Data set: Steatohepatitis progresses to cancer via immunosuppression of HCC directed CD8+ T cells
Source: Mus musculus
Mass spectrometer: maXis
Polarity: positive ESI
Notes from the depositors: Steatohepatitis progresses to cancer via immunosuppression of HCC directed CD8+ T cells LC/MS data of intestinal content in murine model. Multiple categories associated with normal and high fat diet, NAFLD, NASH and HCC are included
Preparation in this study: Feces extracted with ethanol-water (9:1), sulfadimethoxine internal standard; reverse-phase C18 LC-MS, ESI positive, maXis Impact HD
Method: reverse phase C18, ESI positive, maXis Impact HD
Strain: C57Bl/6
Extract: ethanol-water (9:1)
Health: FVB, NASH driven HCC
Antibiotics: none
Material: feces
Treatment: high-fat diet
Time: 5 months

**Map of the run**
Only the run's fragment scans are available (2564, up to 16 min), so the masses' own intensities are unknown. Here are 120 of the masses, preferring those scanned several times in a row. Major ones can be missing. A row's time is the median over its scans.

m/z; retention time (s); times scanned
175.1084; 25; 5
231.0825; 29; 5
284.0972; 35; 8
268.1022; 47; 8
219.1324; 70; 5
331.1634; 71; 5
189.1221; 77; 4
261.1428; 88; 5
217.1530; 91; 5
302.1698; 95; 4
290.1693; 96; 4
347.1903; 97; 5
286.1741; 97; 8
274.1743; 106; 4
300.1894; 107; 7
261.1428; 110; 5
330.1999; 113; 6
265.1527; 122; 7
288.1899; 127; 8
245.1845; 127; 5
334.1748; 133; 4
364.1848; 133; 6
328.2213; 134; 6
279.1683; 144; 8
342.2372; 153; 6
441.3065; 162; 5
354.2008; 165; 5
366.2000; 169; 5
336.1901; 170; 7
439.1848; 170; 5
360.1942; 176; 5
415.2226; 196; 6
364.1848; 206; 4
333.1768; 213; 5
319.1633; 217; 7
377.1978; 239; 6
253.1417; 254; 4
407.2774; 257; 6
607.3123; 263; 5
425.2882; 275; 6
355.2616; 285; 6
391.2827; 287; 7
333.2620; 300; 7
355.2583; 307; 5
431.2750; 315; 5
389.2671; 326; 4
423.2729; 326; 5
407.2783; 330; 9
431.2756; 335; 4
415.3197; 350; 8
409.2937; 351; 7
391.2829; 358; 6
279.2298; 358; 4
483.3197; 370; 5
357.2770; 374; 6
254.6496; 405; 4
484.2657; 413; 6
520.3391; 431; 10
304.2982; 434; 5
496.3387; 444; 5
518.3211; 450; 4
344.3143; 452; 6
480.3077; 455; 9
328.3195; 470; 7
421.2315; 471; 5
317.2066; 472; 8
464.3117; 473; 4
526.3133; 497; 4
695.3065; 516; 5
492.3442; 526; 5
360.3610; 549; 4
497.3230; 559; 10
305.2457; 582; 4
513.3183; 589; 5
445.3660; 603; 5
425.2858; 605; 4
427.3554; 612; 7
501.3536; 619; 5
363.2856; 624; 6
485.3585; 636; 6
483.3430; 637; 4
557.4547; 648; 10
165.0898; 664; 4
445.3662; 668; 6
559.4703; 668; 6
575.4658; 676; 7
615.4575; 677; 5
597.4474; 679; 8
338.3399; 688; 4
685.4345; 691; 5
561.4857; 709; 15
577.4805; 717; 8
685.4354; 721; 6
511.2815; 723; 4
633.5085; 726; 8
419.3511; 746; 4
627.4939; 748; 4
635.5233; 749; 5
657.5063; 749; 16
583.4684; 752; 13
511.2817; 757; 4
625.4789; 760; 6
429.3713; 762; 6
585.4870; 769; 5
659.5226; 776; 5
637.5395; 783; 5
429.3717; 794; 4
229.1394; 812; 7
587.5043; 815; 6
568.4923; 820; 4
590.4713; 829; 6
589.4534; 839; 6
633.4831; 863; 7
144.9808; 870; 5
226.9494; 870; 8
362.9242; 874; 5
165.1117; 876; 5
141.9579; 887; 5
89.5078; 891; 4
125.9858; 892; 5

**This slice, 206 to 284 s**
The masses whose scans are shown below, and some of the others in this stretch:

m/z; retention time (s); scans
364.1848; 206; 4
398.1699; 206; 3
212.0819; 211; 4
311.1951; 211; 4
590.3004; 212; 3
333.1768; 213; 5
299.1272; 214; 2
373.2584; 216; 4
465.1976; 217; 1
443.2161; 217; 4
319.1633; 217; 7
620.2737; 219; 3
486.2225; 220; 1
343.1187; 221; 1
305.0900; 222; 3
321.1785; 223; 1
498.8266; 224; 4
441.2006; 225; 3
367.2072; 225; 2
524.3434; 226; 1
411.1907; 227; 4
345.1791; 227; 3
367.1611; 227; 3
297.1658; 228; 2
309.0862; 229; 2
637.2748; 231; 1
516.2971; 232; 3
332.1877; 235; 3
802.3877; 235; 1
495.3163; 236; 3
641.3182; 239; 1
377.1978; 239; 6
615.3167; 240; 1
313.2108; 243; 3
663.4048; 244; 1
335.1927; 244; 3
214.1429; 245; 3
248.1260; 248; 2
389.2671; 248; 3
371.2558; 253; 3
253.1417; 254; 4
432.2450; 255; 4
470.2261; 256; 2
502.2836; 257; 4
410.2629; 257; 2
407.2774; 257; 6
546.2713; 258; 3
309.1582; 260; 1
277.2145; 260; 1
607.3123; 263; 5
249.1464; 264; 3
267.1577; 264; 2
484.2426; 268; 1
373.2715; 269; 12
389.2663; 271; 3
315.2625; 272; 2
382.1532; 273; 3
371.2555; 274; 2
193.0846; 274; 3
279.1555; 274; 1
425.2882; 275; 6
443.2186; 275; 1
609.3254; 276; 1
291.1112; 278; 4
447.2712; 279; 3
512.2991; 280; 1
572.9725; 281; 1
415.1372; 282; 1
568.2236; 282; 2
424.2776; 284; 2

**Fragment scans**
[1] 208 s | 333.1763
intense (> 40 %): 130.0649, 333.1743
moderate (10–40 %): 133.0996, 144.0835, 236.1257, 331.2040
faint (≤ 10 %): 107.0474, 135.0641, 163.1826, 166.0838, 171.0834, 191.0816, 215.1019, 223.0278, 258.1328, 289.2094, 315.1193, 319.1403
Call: Tentative composition C16H26N2NaO4+. A better scan would help confirm this.
Peaks: m/z 130.0649 C9H8N+; m/z 133.0996 C10H13+; m/z 135.0641 C5H11O4+; m/z 333.1743 C16H26N2NaO4+ (precursor)

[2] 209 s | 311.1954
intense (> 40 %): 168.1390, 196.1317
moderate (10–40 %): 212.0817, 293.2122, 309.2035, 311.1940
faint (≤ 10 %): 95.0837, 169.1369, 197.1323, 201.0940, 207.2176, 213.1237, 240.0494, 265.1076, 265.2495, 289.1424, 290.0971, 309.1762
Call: Ion C16H27N2O4+, likely [M+H]+ of C16H26N2O4; structure open. A better scan would help confirm this.
Peaks: m/z 95.0837 C7H11+; m/z 196.1317 C11H18NO2+; m/z 213.1237 C10H17N2O3+; m/z 311.1940 C16H27N2O4+ (precursor)

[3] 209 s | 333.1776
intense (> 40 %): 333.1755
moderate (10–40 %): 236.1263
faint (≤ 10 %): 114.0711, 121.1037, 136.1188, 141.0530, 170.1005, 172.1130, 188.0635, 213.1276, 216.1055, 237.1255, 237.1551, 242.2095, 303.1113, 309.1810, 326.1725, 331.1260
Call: Appears at about the same time as scan 2, and the two masses fit one molecule, C16H26N2O4, as [M+H]+ there and [M+Na]+ here. That would make the ion C16H26N2NaO4+.
Peaks: m/z 141.0530 C7H9O3+; m/z 213.1276 C15H17O+; m/z 237.1551 C11H22N2NaO2+; m/z 309.1810 C16H25N2O4+; m/z 333.1755 C16H26N2NaO4+ (precursor)

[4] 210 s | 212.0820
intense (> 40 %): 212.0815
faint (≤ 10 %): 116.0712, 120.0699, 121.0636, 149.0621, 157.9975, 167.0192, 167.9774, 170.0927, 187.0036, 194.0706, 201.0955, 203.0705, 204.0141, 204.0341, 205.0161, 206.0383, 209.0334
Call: Precursor loses H2O to 194.0706. By mass alone: 116.0712 C5H10NO2+. Formula: undetermined. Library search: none.

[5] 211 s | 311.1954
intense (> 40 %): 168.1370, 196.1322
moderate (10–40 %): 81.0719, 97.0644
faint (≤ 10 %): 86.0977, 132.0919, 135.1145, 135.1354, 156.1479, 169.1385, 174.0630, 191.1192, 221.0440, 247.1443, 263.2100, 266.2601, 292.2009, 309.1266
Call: Tentative composition C16H27N2O4+. Likely class: Carboxylic acids and derivatives.
Peaks: m/z 97.0644 C6H9O+; m/z 168.1370 C10H18NO+; m/z 196.1322 C11H18NO2+; m/z 247.1443 C14H19N2O2+

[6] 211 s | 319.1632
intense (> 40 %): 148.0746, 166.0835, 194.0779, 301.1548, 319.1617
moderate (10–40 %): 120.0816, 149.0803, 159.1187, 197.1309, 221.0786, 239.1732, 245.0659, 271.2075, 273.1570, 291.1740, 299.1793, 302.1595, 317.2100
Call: Tentative composition C17H23N2O4+.

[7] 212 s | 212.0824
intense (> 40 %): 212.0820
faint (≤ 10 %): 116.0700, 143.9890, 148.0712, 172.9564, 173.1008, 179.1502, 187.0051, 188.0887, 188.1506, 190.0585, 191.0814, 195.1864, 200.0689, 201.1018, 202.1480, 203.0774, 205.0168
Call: Formula: undetermined. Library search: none.

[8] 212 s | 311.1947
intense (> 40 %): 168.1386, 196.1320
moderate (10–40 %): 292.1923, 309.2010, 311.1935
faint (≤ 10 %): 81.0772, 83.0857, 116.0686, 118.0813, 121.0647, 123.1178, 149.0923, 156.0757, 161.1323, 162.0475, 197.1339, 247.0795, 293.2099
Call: Ion C16H27N2O4+, likely [M+H]+ of C16H26N2O4; structure open. A better scan would help confirm this.
Peaks: m/z 83.0857 C6H11+; m/z 116.0686 C5H10NO2+; m/z 121.0647 C8H9O+; m/z 149.0923 C5H13N2O3+; m/z 161.1323 C12H17+; m/z 168.1386 C10H18NO+; m/z 196.1320 C11H18NO2+; m/z 311.1935 C16H27N2O4+ (precursor)

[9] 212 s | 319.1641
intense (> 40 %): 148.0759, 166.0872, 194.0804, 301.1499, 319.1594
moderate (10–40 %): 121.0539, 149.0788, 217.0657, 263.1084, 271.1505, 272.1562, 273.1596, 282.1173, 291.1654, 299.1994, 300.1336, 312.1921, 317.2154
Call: Precursor loses CH2O2 to 273.1596. Formula: undetermined. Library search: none.

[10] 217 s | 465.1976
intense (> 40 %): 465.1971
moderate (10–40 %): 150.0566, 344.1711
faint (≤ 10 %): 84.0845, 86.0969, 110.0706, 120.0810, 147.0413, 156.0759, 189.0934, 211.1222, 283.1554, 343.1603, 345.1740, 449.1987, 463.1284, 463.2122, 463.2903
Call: Composition C24H30N2NaO6+; not identified further. This ion alone may not settle the call.

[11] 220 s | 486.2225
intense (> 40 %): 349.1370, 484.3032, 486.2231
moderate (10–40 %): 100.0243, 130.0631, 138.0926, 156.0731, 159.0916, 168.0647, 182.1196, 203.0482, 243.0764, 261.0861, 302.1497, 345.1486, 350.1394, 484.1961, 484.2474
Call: Formula: undetermined. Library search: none.

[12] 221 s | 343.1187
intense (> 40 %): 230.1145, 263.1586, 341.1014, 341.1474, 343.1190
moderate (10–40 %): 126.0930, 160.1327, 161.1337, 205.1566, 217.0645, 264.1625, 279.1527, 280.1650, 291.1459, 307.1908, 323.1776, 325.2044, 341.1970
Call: Formula: undetermined. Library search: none.

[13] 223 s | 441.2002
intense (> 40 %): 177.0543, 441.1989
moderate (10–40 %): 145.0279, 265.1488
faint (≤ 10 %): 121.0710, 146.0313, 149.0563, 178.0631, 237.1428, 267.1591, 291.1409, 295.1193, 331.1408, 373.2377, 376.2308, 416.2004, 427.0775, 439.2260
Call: [M+H]+ of C24H28N2O6; probably Diferuloyl putrescine, COc1cc(C=CC(=O)NCCCCNC(=O)C=Cc2ccc(O)c(OC)c2)ccc1O or a near isomer. Likely class: Cinnamic acids and derivatives.
Chance of each structure for C24H28N2O6 [M+H]+: Diferuloyl putrescine, COc1cc(C=CC(=O)NCCCCNC(=O)C=Cc2ccc(O)c(OC)c2)ccc1O, p=0.45; none of these, p=0.55
Peaks: m/z 145.0279 C9H5O2+; m/z 177.0543 C10H9O3+; m/z 178.0631 C13H8N+; m/z 237.1428 C9H21N2O5+; m/z 267.1591 C15H23O4+; m/z 331.1408 C21H19N2O2+; m/z 441.1989 C24H29N2O6+ (precursor)

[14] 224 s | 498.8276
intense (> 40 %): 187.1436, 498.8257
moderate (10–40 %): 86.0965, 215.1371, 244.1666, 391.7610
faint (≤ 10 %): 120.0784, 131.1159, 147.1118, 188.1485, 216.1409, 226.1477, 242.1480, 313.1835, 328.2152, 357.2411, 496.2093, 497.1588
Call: By mass alone: 86.0965 C5H12N+. Possible markers: 86.0965 (leucine or isoleucine immonium). Formula: undetermined. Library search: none.

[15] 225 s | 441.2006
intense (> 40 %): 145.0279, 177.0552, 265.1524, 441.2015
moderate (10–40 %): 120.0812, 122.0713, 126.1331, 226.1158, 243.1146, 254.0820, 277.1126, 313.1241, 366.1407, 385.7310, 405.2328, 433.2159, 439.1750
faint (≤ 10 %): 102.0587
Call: [M+H]+ of C24H28N2O6; probably Diferuloyl putrescine, COc1cc(C=CC(=O)NCCCCNC(=O)C=Cc2ccc(O)c(OC)c2)ccc1O or a near isomer. Likely class: Cinnamic acids and derivatives.
Chance of each structure for C24H28N2O6 [M+H]+: Diferuloyl putrescine, COc1cc(C=CC(=O)NCCCCNC(=O)C=Cc2ccc(O)c(OC)c2)ccc1O, p=0.43; COc1ccc(C=CC(=O)NCCCCNC(=O)C=Cc2ccc(OC)c(O)c2)cc1O, p=0.08; none of these, p=0.49
Peaks: m/z 120.0812 C8H10N+; m/z 145.0279 C9H5O2+; m/z 177.0552 C10H9O3+; m/z 243.1146 C19H15+; m/z 254.0820 C15H12NO3+; m/z 265.1524 C14H21N2O3+; m/z 441.2015 C24H29N2O6+ (precursor)

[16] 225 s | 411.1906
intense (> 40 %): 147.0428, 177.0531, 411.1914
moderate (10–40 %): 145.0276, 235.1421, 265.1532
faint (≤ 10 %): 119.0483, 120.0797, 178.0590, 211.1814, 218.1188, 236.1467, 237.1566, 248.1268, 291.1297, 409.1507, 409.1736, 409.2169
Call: [M+H]+ of C23H26N2O5; best candidate, uncertain: COc1cc(C=CC(=O)NCCCCNC(=O)C=Cc2ccc(O)cc2)ccc1O. Likely class: Cinnamic acids and derivatives.
Chance of each structure for C23H26N2O5 [M+H]+: COc1cc(C=CC(=O)NCCCCNC(=O)C=Cc2ccc(O)cc2)ccc1O, p=0.51; Coumaroyl feruloylputrescine, COc1cc(C=CC(=O)N(CCCCN)C(=O)C=Cc2ccc(O)cc2)ccc1O, p=0.04; none of these, p=0.45
Peaks: m/z 119.0483 C8H7O+; m/z 120.0797 C8H10N+; m/z 145.0276 C9H5O2+; m/z 147.0428 C9H7O2+; m/z 177.0531 C10H9O3+; m/z 235.1421 C13H19N2O2+; m/z 237.1566 C13H21N2O2+; m/z 248.1268 C14H18NO3+; m/z 265.1532 C14H21N2O3+; m/z 291.1297 C15H19N2O4+; m/z 411.1914 C23H27N2O5+ (precursor)

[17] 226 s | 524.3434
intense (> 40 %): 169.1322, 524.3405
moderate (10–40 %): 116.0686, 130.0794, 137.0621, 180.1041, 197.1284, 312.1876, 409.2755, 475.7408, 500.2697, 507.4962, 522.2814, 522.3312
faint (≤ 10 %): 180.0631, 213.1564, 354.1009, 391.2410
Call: Tentative composition C26H46N5O6+. A better scan would help confirm this.
Chance of each structure for C26H45N5O6 [M+H]+: CC(C)CC(NC(=O)C(N)C(C)C)C(=O)N1CCCC1C(=O)NC(C(=O)N1CCCC1C(=O)O)C(C)C, p=0.15; CC(C)CC(NC(=O)C(NC(=O)C1CCCN1C(=O)C(N)C(C)C)C(C)C)C(=O)N1CCCC1C(=O)O, p=0.05; none of these, p=0.80
Peaks: m/z 169.1322 C9H17N2O+; m/z 197.1284 C10H17N2O2+; m/z 409.2755 C21H37N4O4+; m/z 524.3405 C26H46N5O6+ (precursor)

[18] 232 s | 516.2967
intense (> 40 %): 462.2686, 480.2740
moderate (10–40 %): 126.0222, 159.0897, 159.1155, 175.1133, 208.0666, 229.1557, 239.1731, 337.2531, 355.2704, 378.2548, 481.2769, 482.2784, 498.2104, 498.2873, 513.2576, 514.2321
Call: Composition C26H46NO7S+; not identified further. Likely class: Steroids and steroid derivatives.
Chance of each structure for C26H45NO7S [M+H]+: taurohyocholic acid, CC(CCC(=O)NCCS(=O)(=O)O)C1CCC2C3C(O)C(O)C4CC(O)CCC4(C)C3CCC12C, p=0.10; CC(CCC(=O)NCCS(=O)(=O)O)C1CCC2C3(O)CCC4CC(O)CCC4(C)C3CC(O)C12C, p=0.04; none of these, p=0.86
Peaks: m/z 126.0222 C2H8NO3S+; m/z 159.1155 C12H15+; m/z 175.1133 C9H19OS+; m/z 229.1557 C16H21O+; m/z 462.2686 C26H40NO4S+; m/z 480.2740 C26H42NO5S+; m/z 498.2873 C26H44NO6S+

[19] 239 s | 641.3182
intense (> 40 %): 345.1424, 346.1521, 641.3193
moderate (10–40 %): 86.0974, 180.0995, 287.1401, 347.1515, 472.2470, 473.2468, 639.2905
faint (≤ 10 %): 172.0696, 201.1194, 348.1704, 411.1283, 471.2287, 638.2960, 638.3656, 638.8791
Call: By mass alone: 172.0696 C6H10N3O3+, 86.0974 C5H12N+. Formula: undetermined. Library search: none.

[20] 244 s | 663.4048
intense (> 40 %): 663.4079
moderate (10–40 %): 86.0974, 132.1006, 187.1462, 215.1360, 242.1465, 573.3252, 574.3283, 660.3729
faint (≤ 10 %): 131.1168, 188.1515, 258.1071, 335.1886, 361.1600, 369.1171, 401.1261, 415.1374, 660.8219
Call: By mass alone: 86.0974 C5H12N+. Possible markers: 86.0974 (leucine or isoleucine immonium). Formula: undetermined. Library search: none.

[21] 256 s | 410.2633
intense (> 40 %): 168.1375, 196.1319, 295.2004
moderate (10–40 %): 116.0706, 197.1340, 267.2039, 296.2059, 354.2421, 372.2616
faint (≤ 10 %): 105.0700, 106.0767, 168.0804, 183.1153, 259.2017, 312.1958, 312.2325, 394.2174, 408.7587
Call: Ion C21H36N3O5+, likely [M+H]+ of C21H35N3O5; structure open. Likely class: Carboxylic acids and derivatives.
Peaks: m/z 105.0700 C8H9+; m/z 116.0706 C5H10NO2+; m/z 168.0804 C12H10N+; m/z 168.1375 C10H18NO+; m/z 183.1153 C14H15+; m/z 196.1319 C11H18NO2+; m/z 259.2017 C13H27N2O3+; m/z 267.2039 C15H27N2O2+; m/z 295.2004 C16H27N2O3+; m/z 312.1958 C20H26NO2+

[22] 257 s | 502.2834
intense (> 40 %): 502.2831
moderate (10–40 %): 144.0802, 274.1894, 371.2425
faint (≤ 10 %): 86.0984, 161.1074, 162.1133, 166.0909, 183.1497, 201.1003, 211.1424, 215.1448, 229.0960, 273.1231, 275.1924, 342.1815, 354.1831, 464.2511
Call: Ion C26H40N5O3S+, likely [M+H]+ of C26H39N5O3S; structure open. Likely class: Carboxylic acids and derivatives.
Chance of each structure for C26H39N5O3S [M+H]+: CCC(C)C(NC(=O)C1CCCN1C(=O)C(N)CCSC)C(=O)NCCc1c[nH]c2ccccc12 (in silico), p=0.12; CSCCC(N)C(=O)N1CCCC1C(=O)NC(CC(C)C)C(=O)NCCc1c[nH]c2ccccc12 (in silico), p=0.06; none of these, p=0.82
Peaks: m/z 144.0802 C10H10N+; m/z 161.1074 C10H13N2+; m/z 183.1497 C10H19N2O+; m/z 201.1003 C12H13N2O+; m/z 211.1424 C11H19N2O2+; m/z 215.1448 C12H23OS+; m/z 229.0960 C13H13N2O2+; m/z 274.1894 C16H24N3O+; m/z 354.1831 C17H28N3O3S+; m/z 502.2831 C26H40N5O3S+ (precursor)

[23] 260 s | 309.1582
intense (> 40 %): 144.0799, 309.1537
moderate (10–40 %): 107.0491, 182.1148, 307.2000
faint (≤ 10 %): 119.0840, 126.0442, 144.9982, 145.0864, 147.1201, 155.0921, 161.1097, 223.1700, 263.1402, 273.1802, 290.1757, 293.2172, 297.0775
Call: Ion C19H21N2O2+, likely [M+H]+ of C19H20N2O2; structure open. Likely class: Indoles and derivatives.
Peaks: m/z 107.0491 C7H7O+; m/z 119.0840 C9H11+; m/z 144.0799 C10H10N+

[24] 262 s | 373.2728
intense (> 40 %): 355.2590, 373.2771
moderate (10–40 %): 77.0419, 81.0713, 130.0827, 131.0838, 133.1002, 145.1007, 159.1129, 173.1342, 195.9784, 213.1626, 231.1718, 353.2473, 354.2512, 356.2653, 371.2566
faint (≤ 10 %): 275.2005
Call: Composition C24H37O3+; not identified further. Likely class: Steroids and steroid derivatives.
Peaks: m/z 131.0838 C10H11+; m/z 133.1002 C10H13+; m/z 145.1007 C11H13+; m/z 213.1626 C16H21+; m/z 231.1718 C16H23O+; m/z 275.2005 C18H27O2+; m/z 355.2590 C24H35O2+

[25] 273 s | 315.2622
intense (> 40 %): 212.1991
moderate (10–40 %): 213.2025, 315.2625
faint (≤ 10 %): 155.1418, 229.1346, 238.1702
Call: Tentative formulas, best first: C17H35N2O3+ 0.13. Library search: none.

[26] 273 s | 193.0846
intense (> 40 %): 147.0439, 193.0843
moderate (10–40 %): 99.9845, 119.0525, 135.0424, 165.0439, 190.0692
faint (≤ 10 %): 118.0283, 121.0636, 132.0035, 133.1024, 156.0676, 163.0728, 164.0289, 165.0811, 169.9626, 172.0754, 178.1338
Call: Ion C11H13O3+, likely [M+H]+ of C11H12O3; structure open.
Chance of each structure: Ethyl 3-phenylglycidate, CCOC(=O)C1OC1c1ccccc1 as [M+H]+, p=0.10; CCOC(=O)C=CC1=CC(O)C(O)=CC1 as [M+H-H2O]+, p=0.04; none of these, p=0.86
Peaks: m/z 121.0636 C8H9O+; m/z 135.0424 C8H7O2+; m/z 147.0439 C9H7O2+; m/z 193.0843 C11H13O3+ (precursor)

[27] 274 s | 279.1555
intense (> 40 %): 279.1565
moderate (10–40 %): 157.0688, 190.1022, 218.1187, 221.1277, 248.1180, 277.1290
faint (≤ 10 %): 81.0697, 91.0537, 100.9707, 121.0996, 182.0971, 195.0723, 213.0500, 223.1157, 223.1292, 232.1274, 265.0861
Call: Tentative composition C16H23O4+. A better scan would help confirm this.

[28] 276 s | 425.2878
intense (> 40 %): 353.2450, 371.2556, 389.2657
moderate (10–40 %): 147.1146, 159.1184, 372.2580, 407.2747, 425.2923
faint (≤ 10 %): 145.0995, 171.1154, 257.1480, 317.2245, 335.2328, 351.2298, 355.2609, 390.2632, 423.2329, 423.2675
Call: Ion C24H41O6+, likely [M+H]+ of C24H40O6; structure open. Likely class: Steroids and steroid derivatives.
Peaks: m/z 145.0995 C11H13+; m/z 147.1146 C11H15+; m/z 171.1154 C13H15+; m/z 335.2328 C24H31O+; m/z 353.2450 C24H33O2+; m/z 371.2556 C24H35O3+; m/z 389.2657 C24H37O4+; m/z 407.2747 C24H39O5+; m/z 425.2923 C24H41O6+ (precursor)

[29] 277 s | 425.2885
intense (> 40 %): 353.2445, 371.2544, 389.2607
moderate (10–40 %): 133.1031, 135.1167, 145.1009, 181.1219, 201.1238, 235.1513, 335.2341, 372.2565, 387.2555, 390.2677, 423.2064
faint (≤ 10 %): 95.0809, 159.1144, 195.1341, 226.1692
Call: Ion C24H41O6+, likely [M+H]+ of C24H40O6; structure open. Likely class: Steroids and steroid derivatives.
Peaks: m/z 135.1167 C10H15+; m/z 145.1009 C11H13+; m/z 181.1219 C11H17O2+; m/z 235.1513 C11H23O5+; m/z 335.2341 C24H31O+; m/z 353.2445 C24H33O2+; m/z 371.2544 C24H35O3+

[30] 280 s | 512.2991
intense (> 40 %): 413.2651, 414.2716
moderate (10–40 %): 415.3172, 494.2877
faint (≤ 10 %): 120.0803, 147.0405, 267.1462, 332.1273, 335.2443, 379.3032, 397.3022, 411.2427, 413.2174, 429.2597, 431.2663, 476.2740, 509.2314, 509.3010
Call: Precursor loses H2O to 494.2877. By mass alone: 120.0803 C8H10N+. Formula: undetermined. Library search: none.

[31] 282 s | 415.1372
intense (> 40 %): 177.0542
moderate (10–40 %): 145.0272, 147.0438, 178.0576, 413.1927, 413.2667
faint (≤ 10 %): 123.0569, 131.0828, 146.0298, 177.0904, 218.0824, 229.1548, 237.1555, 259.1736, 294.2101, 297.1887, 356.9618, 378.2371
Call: Ion C22H23O8+, likely [M+H]+ of C22H22O8; structure open. Likely class: Cinnamic acids and derivatives.
Peaks: m/z 145.0272 C9H5O2+; m/z 147.0438 C9H7O2+; m/z 177.0542 C10H9O3+; m/z 177.0904 C11H13O2+

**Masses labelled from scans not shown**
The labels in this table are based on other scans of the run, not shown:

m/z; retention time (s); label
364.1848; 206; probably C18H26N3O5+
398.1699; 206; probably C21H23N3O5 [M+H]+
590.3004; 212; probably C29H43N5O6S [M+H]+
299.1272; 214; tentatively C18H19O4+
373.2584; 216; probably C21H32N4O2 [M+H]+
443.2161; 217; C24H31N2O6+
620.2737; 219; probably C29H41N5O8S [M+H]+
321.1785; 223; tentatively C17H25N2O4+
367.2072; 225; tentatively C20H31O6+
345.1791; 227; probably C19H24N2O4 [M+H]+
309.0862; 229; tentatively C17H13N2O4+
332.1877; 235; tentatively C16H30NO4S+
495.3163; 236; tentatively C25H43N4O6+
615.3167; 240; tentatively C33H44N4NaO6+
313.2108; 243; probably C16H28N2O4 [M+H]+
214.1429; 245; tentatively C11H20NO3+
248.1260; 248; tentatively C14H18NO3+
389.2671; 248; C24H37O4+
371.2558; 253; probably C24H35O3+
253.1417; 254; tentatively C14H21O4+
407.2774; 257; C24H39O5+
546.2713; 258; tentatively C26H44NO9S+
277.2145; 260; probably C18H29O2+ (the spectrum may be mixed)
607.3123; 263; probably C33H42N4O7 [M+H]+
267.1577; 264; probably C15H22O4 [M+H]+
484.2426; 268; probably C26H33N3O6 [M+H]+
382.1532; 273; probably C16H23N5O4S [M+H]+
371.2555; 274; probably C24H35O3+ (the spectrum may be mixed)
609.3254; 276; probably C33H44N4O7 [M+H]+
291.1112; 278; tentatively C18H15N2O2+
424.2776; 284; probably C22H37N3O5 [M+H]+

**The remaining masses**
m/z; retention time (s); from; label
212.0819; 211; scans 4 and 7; not assigned
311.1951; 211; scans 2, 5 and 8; probably C16H26N2O4 [M+H]+
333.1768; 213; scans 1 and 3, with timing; probably [M+Na]+ of the molecule that gives 311.1951 (C16H26N2O4)
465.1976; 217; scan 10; probably C24H30N2NaO6+
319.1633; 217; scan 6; tentatively C17H23N2O4+
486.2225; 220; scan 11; not assigned
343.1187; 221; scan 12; not assigned
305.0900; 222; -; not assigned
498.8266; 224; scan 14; not assigned
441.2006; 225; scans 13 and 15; likely Diferuloyl putrescine or an isomer, C24H28N2O6 [M+H]+
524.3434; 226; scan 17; tentatively C26H46N5O6+
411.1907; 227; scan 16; tentatively COc1cc(C=CC(=O)NCCCCNC(=O)C=Cc2ccc(O)cc2)ccc1O, C23H26N2O5 [M+H]+
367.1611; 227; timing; probably [M+Na]+ of the molecule that gives 345.1791 (C19H24N2O4)
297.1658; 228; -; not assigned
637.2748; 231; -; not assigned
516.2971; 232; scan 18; C26H46NO7S+
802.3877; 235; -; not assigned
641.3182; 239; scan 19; not assigned
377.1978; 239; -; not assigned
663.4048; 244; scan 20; not assigned
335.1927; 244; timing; probably [M+Na]+ of the molecule that gives 313.2108 (C16H28N2O4)
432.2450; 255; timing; probably [M+Na]+ of the molecule that gives 410.2629 (C21H35N3O5)
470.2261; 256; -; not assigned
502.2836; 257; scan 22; probably C26H39N5O3S [M+H]+
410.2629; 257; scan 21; probably C21H35N3O5 [M+H]+
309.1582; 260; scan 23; probably C19H20N2O2 [M+H]+
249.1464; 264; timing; probably [M+H-H2O]+ of the molecule that gives 267.1577 (C15H22O4)
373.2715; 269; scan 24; C24H37O3+
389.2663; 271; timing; probably [M+H-2H2O]+ of the molecule that gives 425.2882 (C24H40O6)
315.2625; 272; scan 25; not assigned
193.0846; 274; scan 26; probably C11H12O3 [M+H]+
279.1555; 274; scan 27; tentatively C16H23O4+
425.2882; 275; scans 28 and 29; probably C24H40O6 [M+H]+
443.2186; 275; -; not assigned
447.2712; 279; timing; probably [M+Na]+ of the molecule that gives 425.2882 (C24H40O6)
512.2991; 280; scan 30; not assigned
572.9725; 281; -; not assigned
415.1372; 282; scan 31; probably C22H22O8 [M+H]+
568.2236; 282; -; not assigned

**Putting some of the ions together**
- At 211 s, 2 masses probably come from one molecule, C16H26N2O4: 311.1951 [M+H]+ and 333.1768 [M+Na]+.
- At 227 s, 2 masses probably come from one molecule, C19H24N2O4: 345.1791 [M+H]+ and 367.1611 [M+Na]+.
- At 243 s, 2 masses probably come from one molecule, C16H28N2O4: 313.2108 [M+H]+ and 335.1927 [M+Na]+.
- At 257 s, 2 masses probably come from one molecule, C21H35N3O5: 410.2629 [M+H]+ and 432.2450 [M+Na]+.
- At 264 s, 2 masses probably come from one molecule, C15H22O4: 267.1577 [M+H]+ and 249.1464 [M+H-H2O]+.
- At 275 s, 3 masses probably come from one molecule, C24H40O6: 425.2882 [M+H]+, 447.2712 [M+Na]+ and 389.2663 [M+H-2H2O]+.